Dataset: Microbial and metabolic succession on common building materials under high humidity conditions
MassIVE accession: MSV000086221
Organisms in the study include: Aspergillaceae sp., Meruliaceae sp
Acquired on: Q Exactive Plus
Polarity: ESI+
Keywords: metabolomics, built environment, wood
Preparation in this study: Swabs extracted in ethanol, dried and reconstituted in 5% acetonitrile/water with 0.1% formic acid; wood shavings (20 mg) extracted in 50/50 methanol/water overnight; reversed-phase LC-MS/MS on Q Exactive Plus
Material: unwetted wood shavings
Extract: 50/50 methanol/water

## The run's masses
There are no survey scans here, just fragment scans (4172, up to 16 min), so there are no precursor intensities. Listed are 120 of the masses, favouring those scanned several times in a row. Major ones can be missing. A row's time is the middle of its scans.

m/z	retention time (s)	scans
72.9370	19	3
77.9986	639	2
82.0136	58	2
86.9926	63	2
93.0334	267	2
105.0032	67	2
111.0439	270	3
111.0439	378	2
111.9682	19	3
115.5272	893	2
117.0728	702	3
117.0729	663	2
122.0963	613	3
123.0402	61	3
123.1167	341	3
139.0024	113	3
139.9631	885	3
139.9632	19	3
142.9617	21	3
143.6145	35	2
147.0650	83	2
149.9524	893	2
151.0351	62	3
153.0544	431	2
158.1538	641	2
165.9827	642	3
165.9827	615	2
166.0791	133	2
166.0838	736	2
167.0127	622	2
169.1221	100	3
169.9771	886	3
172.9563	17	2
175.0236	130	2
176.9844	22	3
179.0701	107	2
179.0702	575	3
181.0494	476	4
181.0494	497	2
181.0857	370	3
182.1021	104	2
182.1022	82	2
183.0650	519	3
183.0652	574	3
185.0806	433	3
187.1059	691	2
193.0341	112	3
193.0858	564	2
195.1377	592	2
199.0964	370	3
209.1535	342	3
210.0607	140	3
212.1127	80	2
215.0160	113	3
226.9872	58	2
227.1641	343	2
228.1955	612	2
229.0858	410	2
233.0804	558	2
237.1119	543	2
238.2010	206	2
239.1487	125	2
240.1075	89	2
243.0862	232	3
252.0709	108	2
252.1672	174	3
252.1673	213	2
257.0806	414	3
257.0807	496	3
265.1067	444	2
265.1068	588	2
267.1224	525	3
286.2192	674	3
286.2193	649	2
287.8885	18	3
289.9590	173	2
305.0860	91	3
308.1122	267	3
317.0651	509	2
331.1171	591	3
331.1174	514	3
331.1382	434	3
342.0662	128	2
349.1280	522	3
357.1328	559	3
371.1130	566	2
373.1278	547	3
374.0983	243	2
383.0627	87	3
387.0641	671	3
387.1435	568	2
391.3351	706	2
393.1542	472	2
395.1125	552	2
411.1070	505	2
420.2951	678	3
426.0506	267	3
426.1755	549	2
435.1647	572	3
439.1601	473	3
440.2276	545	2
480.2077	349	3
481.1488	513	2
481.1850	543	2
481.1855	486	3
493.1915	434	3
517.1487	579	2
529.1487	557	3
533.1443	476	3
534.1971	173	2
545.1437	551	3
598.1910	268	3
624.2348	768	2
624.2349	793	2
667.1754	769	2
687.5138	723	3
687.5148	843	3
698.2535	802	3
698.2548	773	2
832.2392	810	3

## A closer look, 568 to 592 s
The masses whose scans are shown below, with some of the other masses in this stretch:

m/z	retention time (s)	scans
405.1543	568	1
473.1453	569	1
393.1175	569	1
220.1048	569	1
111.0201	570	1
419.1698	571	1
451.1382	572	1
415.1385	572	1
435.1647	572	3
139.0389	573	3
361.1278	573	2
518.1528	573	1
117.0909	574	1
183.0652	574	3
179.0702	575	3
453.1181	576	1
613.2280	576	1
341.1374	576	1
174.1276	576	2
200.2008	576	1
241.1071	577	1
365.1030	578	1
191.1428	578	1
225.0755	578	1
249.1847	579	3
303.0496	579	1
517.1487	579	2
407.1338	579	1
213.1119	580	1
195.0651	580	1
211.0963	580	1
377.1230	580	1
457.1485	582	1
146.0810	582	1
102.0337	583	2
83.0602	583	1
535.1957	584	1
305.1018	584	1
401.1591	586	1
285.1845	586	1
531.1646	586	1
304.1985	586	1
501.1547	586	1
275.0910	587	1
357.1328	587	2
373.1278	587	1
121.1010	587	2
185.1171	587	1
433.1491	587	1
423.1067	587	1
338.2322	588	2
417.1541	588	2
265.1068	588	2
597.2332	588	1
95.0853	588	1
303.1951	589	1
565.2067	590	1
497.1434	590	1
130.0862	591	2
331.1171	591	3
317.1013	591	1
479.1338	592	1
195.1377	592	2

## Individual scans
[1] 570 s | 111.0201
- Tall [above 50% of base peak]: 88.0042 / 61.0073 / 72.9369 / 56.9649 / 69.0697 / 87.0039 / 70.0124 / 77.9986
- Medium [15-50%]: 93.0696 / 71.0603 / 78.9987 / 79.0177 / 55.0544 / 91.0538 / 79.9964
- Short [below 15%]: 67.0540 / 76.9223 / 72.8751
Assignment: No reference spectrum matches. Formula: undetermined.

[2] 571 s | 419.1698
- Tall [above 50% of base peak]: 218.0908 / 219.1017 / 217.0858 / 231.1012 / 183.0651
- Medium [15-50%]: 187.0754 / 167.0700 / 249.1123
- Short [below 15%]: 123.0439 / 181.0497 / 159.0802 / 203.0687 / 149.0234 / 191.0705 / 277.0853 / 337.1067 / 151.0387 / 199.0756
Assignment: Ion C22H27O8+, likely [M+H]+ of C22H26O8; structure open.
Assigned peaks: 337.1067 C20H17O5+ | 249.1123 C14H17O4+ | 231.1012 C14H15O3+ | 219.1017 C13H15O3+ | 217.0858 C13H13O3+ | 199.0756 C13H11O2+ | 191.0705 C11H11O3+ | 187.0754 C12H11O2+ | 183.0651 C9H11O4+ | 181.0497 C9H9O4+ | 167.0700 C9H11O3+ | 159.0802 C11H11O+ | 151.0387 C8H7O3+ | 149.0234 C8H5O3+ | 123.0439 C7H7O2+

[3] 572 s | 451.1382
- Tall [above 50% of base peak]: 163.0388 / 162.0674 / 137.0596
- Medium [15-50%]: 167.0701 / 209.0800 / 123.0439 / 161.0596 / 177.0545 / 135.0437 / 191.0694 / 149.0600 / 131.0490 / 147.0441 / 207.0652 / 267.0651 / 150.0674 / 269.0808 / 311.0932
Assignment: Best ion formula, uncertain: C25H23O8+.
Assigned peaks: 269.0808 C16H13O4+ | 267.0651 C16H11O4+ | 209.0800 C11H13O4+ | 207.0652 C11H11O4+ | 191.0694 C11H11O3+ | 177.0545 C10H9O3+ | 167.0701 C9H11O3+ | 163.0388 C9H7O3+ | 162.0674 C10H10O2+• | 161.0596 C10H9O2+ | 150.0674 C9H10O2+• | 149.0600 C9H9O2+ | 147.0441 C9H7O2+ | 137.0596 C8H9O2+ | 135.0437 C8H7O2+ | 131.0490 C9H7O+ | 123.0439 C7H7O2+
Ranked candidates for C25H22O8 [M+H]+: COc1cc(C2Oc3cc(C=CC(=O)c4ccc(O)cc4O)ccc3OC2CO)ccc1O 16% | COc1cc(C2Oc3cc(C=CC(=O)c4c(O)cccc4O)ccc3OC2CO)ccc1O 10% | COc1cc(C2Oc3cc(C4CC(=O)c5ccc(O)cc5O4)ccc3OC2CO)ccc1O 10% | COc1cc(C2Oc3cc(C4CC(=O)c5cc(O)ccc5O4)ccc3OC2CO)ccc1O 7% | COc1cc(C2Oc3cc(C4CC(=O)c5c(O)cccc5O4)ccc3OC2CO)ccc1O 7% | not listed 50%

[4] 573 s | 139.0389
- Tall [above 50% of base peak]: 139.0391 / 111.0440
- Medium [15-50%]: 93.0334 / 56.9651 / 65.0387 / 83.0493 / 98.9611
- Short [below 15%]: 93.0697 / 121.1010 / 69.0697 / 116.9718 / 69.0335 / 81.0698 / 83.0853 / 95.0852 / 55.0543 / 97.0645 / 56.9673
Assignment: The ion is C7H7O3+. Possibly formed in the source.
Assigned peaks: 139.0391 C7H7O3+ (precursor) | 111.0440 C6H7O2+ (CO lost) | 93.0334 C6H5O+ (CH2O2 lost) | 83.0493 C5H7O+ (C2O2 lost) | 69.0335 C4H5O+ (C3H2O2 lost) | 65.0387 C5H5+ (C2H2O3 lost) | 55.0543 C4H7+ (C3O3 lost)

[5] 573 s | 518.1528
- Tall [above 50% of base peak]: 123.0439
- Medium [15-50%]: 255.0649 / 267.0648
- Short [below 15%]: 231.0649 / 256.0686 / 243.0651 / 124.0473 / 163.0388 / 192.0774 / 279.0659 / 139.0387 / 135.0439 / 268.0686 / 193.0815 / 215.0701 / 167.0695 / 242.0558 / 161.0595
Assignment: The ion is C29H25O9+. The selected precursor is its M+1 isotope peak.

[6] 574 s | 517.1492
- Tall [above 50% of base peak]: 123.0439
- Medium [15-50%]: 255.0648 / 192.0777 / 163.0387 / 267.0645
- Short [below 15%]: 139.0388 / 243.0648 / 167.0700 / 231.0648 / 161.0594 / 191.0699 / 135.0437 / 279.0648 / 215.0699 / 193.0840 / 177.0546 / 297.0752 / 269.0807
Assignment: Ion C29H25O9+, likely [M+H]+ of C29H24O9; structure open.
Assigned peaks: 297.0752 C17H13O5+ | 279.0648 C17H11O4+ | 269.0807 C16H13O4+ | 267.0645 C16H11O4+ | 255.0648 C15H11O4+ | 243.0648 C14H11O4+ | 231.0648 C13H11O4+ | 215.0699 C13H11O3+ | 192.0777 C11H12O3+• | 191.0699 C11H11O3+ | 177.0546 C10H9O3+ | 167.0700 C9H11O3+ | 163.0387 C9H7O3+ | 161.0594 C10H9O2+ | 139.0388 C7H7O3+ | 135.0437 C8H7O2+ | 123.0439 C7H7O2+

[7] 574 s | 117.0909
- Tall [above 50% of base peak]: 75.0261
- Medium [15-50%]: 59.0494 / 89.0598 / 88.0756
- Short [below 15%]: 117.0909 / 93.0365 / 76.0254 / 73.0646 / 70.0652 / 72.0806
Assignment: The ion is C6H13O2+. Possibly formed in the source. Some main peaks are unassigned, so the spectrum may be mixed.

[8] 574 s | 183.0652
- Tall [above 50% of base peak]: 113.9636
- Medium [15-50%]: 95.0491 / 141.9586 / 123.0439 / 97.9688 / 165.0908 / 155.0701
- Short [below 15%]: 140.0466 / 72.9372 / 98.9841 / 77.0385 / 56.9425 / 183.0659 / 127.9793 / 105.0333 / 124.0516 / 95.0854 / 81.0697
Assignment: Ion C9H11O4+, likely [M+H]+ of C9H10O4; structure open. Some main peaks are unassigned, so the spectrum may be mixed.

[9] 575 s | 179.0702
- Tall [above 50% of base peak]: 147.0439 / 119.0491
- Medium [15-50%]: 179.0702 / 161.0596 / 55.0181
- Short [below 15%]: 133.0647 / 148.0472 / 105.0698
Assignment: Neutral formula C10H10O3 ([M+H]+); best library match Coniferyl aldehyde, SMILES COc1cc(C=CC=O)ccc1O. Isomers are not excluded. Belongs to Benzenoids > Phenols.
Assigned peaks: 179.0702 C10H11O3+ (precursor) | 161.0596 C10H9O2+ (H2O lost) | 147.0439 C9H7O2+ coumaroyl acylium | 133.0647 C9H9O+ (CH2O2 lost) | 119.0491 C8H7O+ (C2H4O2 lost) | 105.0698 C8H9+ (C2H2O3 lost) | 55.0181 C3H3O+

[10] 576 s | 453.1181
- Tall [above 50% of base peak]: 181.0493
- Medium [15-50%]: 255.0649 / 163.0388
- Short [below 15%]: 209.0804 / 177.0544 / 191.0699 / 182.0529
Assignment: Best ion formula, uncertain: C24H21O9+.
Assigned peaks: 255.0649 C15H11O4+ | 209.0804 C11H13O4+ | 191.0699 C11H11O3+ | 181.0493 C9H9O4+ | 177.0544 C10H9O3+ | 163.0388 C9H7O3+

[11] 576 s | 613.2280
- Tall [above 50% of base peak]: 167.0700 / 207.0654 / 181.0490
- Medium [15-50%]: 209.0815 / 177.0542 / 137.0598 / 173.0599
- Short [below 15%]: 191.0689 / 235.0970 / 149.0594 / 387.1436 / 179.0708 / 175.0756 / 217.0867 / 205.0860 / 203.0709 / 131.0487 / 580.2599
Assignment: Ion C32H37O12+, likely [M+H]+ of C32H36O12; structure open. Class: Furanoid lignans.
Assigned peaks: 387.1436 C21H23O7+ | 235.0970 C13H15O4+ | 217.0867 C13H13O3+ | 209.0815 C11H13O4+ | 207.0654 C11H11O4+ | 205.0860 C12H13O3+ | 203.0709 C12H11O3+ | 181.0490 C9H9O4+ | 179.0708 C10H11O3+ | 177.0542 C10H9O3+ | 175.0756 C11H11O2+ | 173.0599 C11H9O2+ | 167.0700 C9H11O3+ | 149.0594 C9H9O2+ | 137.0598 C8H9O2+ | 131.0487 C9H7O+

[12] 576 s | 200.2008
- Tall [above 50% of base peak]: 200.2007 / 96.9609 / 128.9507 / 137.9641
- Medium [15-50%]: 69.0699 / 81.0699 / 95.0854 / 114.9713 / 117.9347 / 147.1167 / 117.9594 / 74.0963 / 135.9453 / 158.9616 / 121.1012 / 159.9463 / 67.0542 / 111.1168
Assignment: Best ion formula, uncertain: C12H26NO+. A better scan would help confirm this. Some main peaks are unassigned, so the spectrum may be mixed.

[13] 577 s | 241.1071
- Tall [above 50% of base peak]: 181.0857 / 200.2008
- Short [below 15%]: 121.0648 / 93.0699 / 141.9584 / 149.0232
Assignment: Ion C12H17O5+, likely [M+H]+ of C12H16O5; structure open.
Assigned peaks: 181.0857 C10H13O3+ (C2H4O2 lost) | 121.0648 C8H9O+ | 93.0699 C7H9+

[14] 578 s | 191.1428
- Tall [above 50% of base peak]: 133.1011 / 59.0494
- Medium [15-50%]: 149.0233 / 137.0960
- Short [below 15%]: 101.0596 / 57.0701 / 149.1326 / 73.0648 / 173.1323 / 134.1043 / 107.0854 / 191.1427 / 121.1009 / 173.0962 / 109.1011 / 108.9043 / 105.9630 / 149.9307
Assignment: The ion is C13H19O+.
Assigned peaks: 191.1427 C13H19O+ (precursor) | 173.1323 C13H17+ (H2O lost) | 149.1326 C11H17+ (C2H2O lost) | 137.0960 C9H13O+ (C4H6 lost) | 133.1011 C10H13+ (C3H6O lost) | 121.1009 C9H13+ (C4H6O lost) | 109.1011 C8H13+ (C5H6O lost) | 107.0854 C8H11+ (C5H8O lost) | 73.0648 C4H9O+ | 59.0494 C3H7O+ | 57.0701 C4H9+

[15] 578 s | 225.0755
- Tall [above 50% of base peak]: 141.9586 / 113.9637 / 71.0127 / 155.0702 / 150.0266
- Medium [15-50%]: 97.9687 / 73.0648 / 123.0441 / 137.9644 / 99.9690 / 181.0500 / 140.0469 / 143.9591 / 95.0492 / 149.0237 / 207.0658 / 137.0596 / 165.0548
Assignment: Ion C11H13O5+, likely [M+H]+ of C11H12O5; structure open. Some main peaks are unassigned, so the spectrum may be mixed.

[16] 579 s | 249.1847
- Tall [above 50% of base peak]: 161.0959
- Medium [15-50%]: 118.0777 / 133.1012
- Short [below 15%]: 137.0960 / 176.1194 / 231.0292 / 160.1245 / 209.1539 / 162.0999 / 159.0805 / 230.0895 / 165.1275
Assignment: Ion C16H25O2+, likely [M+H]+ of C16H24O2; structure open.
Assigned peaks: 209.1539 C13H21O2+ (C3H4 lost) | 165.1275 C11H17O+ (C5H8O lost) | 161.0959 C11H13O+ (C5H12O lost) | 137.0960 C9H13O+ | 133.1012 C10H13+ | 118.0777 C9H10+•

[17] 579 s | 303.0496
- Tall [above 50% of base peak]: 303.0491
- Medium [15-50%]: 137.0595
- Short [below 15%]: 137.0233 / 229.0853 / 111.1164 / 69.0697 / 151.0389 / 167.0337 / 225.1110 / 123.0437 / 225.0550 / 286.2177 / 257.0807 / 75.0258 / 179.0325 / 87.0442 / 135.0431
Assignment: Best ion formula, uncertain: C15H11O7+.

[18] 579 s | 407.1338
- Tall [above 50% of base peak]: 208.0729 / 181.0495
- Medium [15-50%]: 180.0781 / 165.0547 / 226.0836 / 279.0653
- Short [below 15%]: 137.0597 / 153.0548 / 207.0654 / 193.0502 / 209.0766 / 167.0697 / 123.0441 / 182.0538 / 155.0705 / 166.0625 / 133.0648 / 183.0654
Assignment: Ion C20H23O9+, likely [M+H]+ of C20H22O9; structure open.
Assigned peaks: 279.0653 C17H11O4+ | 226.0836 C11H14O5+• | 208.0729 C11H12O4+• | 207.0654 C11H11O4+ | 193.0502 C10H9O4+ | 183.0654 C9H11O4+ | 181.0495 C9H9O4+ | 180.0781 C10H12O3+• | 167.0697 C9H11O3+ | 165.0547 C9H9O3+ | 155.0705 C8H11O3+ | 153.0548 C8H9O3+ | 137.0597 C8H9O2+ | 133.0648 C9H9O+ | 123.0441 C7H7O2+
Ranked candidates for C20H22O9 [M+H]+: COc1cc(C(=O)C(CO)Oc2c(OC)cc(C=O)cc2OC)cc(OC)c1O (in silico) 13% | not listed 87%

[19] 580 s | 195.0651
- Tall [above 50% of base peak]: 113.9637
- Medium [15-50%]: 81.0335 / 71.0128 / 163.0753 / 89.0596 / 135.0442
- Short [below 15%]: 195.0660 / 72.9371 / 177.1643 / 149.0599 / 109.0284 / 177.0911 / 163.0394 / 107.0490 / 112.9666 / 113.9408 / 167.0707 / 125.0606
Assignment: Ion C10H11O4+, likely [M+H]+ of C10H10O4; structure open.

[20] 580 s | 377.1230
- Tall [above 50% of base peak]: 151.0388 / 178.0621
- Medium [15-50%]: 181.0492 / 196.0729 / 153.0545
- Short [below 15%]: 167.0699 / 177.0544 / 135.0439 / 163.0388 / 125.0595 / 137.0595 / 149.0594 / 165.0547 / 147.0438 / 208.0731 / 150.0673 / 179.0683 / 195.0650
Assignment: Ion C19H21O8+, likely [M+H]+ of C19H20O8; structure open.
Assigned peaks: 196.0729 C10H12O4+• | 195.0650 C10H11O4+ | 181.0492 C9H9O4+ | 178.0621 C10H10O3+• | 177.0544 C10H9O3+ | 167.0699 C9H11O3+ | 165.0547 C9H9O3+ | 163.0388 C9H7O3+ | 153.0545 C8H9O3+ | 151.0388 C8H7O3+ | 149.0594 C9H9O2+ | 147.0438 C9H7O2+ | 137.0595 C8H9O2+ | 135.0439 C8H7O2+ | 125.0595 C7H9O2+

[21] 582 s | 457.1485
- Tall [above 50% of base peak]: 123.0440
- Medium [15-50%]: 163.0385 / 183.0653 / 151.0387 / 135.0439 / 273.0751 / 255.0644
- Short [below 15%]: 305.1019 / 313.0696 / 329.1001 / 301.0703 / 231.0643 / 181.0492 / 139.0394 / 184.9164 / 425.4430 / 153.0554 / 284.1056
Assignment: Ion C24H25O9+, likely [M+H]+ of C24H24O9; structure open.
Assigned peaks: 329.1001 C18H17O6+ | 313.0696 C17H13O6+ | 305.1019 C16H17O6+ | 301.0703 C16H13O6+ | 273.0751 C15H13O5+ | 255.0644 C15H11O4+ | 231.0643 C13H11O4+ | 183.0653 C9H11O4+ | 181.0492 C9H9O4+ | 163.0385 C9H7O3+ | 153.0554 C8H9O3+ | 151.0387 C8H7O3+ | 139.0394 C7H7O3+ | 135.0439 C8H7O2+ | 123.0440 C7H7O2+

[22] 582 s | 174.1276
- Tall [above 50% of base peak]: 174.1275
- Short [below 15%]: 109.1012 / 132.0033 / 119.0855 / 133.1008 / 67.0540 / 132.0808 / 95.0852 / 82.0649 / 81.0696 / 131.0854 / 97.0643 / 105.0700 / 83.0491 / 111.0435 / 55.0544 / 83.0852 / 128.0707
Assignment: The ion is C12H16N+.
Assigned peaks: 174.1275 C12H16N+ (precursor) | 133.1008 C10H13+ (C2H3N lost) | 132.0808 C9H10N+ (C3H6 lost) | 131.0854 C10H11+ (C2H5N lost) | 119.0855 C9H11+ (C3H5N lost) | 109.1012 C8H13+ (C4H3N lost) | 105.0700 C8H9+ (C4H7N lost) | 95.0852 C7H11+ (C5H5N lost) | 83.0852 C6H11+ (C6H5N lost) | 82.0649 C5H8N+ (C7H8 lost) | 81.0696 C6H9+ (C6H7N lost) | 67.0540 C5H7+ | 55.0544 C4H7+

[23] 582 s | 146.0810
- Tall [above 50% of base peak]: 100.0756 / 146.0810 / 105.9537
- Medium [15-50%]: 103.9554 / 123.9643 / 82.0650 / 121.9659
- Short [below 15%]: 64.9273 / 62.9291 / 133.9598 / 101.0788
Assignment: Best ion formula, uncertain: C6H12NO3+.

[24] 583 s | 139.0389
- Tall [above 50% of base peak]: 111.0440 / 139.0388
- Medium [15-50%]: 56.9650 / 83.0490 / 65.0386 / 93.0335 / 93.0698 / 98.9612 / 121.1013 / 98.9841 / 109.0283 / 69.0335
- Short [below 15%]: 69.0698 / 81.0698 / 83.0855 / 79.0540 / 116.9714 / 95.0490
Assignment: [M+H]+ of C7H6O3; best candidate, uncertain: 3,4-Dihydroxybenzaldehyde, O=Cc1ccc(O)c(O)c1.
Assigned peaks: 139.0388 C7H7O3+ (precursor) | 111.0440 C6H7O2+ (CO lost) | 109.0283 C6H5O2+ (CH2O lost) | 95.0490 C6H7O+ (CO2 lost) | 93.0335 C6H5O+ (CH2O2 lost) | 83.0490 C5H7O+ (C2O2 lost) | 69.0335 C4H5O+ (C3H2O2 lost) | 65.0386 C5H5+ (C2H2O3 lost)
Ranked candidates for C7H6O3 [M+H]+: 3,4-Dihydroxybenzaldehyde, O=Cc1ccc(O)c(O)c1 58% | 2,3-Dihydroxybenzaldehyde, O=Cc1cccc(O)c1O 6% | 2,5-Dihydroxybenzaldehyde, O=Cc1cc(O)ccc1O 4% | not listed 32%

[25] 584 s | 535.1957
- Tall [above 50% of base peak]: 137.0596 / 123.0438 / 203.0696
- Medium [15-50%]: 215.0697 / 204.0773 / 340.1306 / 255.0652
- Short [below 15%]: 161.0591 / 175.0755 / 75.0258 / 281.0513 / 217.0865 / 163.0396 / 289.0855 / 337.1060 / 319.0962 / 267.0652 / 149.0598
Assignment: Best ion formula, uncertain: C30H31O9+.
Assigned peaks: 340.1306 C20H20O5+• | 337.1060 C20H17O5+ | 319.0962 C20H15O4+ | 289.0855 C19H13O3+ | 267.0652 C16H11O4+ | 255.0652 C15H11O4+ | 217.0865 C13H13O3+ | 215.0697 C13H11O3+ | 204.0773 C12H12O3+• | 203.0696 C12H11O3+ | 175.0755 C11H11O2+ | 163.0396 C9H7O3+ | 161.0591 C10H9O2+ | 149.0598 C9H9O2+ | 137.0596 C8H9O2+ | 123.0438 C7H7O2+

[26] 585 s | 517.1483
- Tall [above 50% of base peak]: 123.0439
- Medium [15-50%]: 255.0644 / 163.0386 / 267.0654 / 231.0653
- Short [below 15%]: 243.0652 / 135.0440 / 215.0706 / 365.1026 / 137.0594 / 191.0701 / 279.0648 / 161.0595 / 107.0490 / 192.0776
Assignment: Ion C29H25O9+, likely [M+H]+ of C29H24O9; structure open.
Assigned peaks: 365.1026 C21H17O6+ | 279.0648 C17H11O4+ | 267.0654 C16H11O4+ | 255.0644 C15H11O4+ | 243.0652 C14H11O4+ | 231.0653 C13H11O4+ | 215.0706 C13H11O3+ | 191.0701 C11H11O3+ | 163.0386 C9H7O3+ | 161.0595 C10H9O2+ | 137.0594 C8H9O2+ | 135.0440 C8H7O2+ | 123.0439 C7H7O2+ | 107.0490 C7H7O+

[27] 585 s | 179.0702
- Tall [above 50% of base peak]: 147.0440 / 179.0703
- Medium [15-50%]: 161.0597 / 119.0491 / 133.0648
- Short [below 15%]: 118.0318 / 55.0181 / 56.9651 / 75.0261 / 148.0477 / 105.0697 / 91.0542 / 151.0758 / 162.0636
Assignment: [M+H]+, C10H10O3, COc1cc(C=CC=O)ccc1O, Coniferyl aldehyde [level 2]. Class: Benzenoids > Phenols.
Assigned peaks: 179.0703 C10H11O3+ (precursor) | 161.0597 C10H9O2+ (H2O lost) | 151.0758 C9H11O2+ (CO lost) | 147.0440 C9H7O2+ coumaroyl acylium | 133.0648 C9H9O+ (CH2O2 lost) | 119.0491 C8H7O+ (C2H4O2 lost) | 105.0697 C8H9+ (C2H2O3 lost) | 91.0542 C7H7+ benzyl/tropylium | 55.0181 C3H3O+

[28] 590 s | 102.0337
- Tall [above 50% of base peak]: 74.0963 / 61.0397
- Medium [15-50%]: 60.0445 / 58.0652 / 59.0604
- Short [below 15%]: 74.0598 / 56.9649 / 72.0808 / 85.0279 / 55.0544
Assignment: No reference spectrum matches. Formula: undetermined.

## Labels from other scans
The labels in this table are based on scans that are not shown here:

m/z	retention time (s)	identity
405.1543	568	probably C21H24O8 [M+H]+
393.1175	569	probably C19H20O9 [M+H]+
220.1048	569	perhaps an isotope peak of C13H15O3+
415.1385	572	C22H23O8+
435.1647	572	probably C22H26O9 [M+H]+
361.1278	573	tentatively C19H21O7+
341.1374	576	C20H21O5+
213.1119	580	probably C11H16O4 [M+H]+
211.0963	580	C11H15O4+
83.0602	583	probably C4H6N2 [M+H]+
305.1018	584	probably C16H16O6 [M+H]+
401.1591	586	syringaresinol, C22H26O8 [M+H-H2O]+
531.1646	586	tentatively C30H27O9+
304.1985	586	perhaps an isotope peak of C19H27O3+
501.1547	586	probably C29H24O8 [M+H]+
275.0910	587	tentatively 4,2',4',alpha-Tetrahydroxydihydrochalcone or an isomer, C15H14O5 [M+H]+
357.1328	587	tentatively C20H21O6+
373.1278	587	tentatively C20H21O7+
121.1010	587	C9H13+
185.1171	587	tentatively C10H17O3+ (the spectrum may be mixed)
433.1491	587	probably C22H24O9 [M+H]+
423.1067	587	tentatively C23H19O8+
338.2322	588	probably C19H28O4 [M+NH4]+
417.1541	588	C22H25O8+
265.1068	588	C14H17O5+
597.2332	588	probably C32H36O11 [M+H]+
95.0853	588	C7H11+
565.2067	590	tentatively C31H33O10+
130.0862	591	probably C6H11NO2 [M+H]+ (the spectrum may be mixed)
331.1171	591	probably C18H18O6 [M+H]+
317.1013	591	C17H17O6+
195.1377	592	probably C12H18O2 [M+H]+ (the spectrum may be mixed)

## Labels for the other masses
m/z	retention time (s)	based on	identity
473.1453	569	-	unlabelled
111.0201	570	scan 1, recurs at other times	unlabelled (perhaps background, or a peak's tail)
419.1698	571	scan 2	probably C22H26O8 [M+H]+
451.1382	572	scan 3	tentatively C25H23O8+
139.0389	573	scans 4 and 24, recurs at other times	tentatively 3,4-Dihydroxybenzaldehyde, C7H6O3 [M+H]+ (perhaps background, or a peak's tail)
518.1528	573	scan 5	perhaps an isotope peak of C29H25O9+
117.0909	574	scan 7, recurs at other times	probably C6H13O2+ (the spectrum may be mixed) (perhaps background, or a peak's tail)
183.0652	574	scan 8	probably C9H10O4 [M+H]+ (the spectrum may be mixed)
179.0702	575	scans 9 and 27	putatively Coniferyl aldehyde, C10H10O3 [M+H]+
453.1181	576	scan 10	tentatively C24H21O9+
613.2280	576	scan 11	probably C32H36O12 [M+H]+
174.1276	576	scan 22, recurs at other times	C12H16N+ (perhaps background, or a peak's tail)
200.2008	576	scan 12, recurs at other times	tentatively C12H26NO+ (the spectrum may be mixed) (perhaps background, or a peak's tail)
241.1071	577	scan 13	probably C12H16O5 [M+H]+
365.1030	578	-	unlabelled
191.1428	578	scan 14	C13H19O+
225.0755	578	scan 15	probably C11H12O5 [M+H]+ (the spectrum may be mixed)
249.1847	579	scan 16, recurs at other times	probably C16H24O2 [M+H]+ (perhaps background, or a peak's tail)
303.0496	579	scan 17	tentatively C15H11O7+
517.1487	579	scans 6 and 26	probably C29H24O9 [M+H]+
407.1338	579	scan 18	probably C20H22O9 [M+H]+
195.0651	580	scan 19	probably C10H10O4 [M+H]+
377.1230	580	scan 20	probably C19H20O8 [M+H]+
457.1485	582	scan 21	probably C24H24O9 [M+H]+
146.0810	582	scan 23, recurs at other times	tentatively C6H12NO3+ (perhaps background, or a peak's tail)
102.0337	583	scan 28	unlabelled
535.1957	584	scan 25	tentatively C30H31O9+
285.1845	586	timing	probably [M+H-2H2O]+ of the molecule that gives 338.2322 (C19H28O4)
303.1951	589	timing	probably [M+H-H2O]+ of the molecule that gives 338.2322 (C19H28O4)
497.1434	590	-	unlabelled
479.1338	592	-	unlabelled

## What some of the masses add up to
- At 588 s, 3 masses probably come from one molecule, C19H28O4: 338.2322 [M+NH4]+, 303.1951 [M+H-H2O]+ and 285.1845 [M+H-2H2O]+.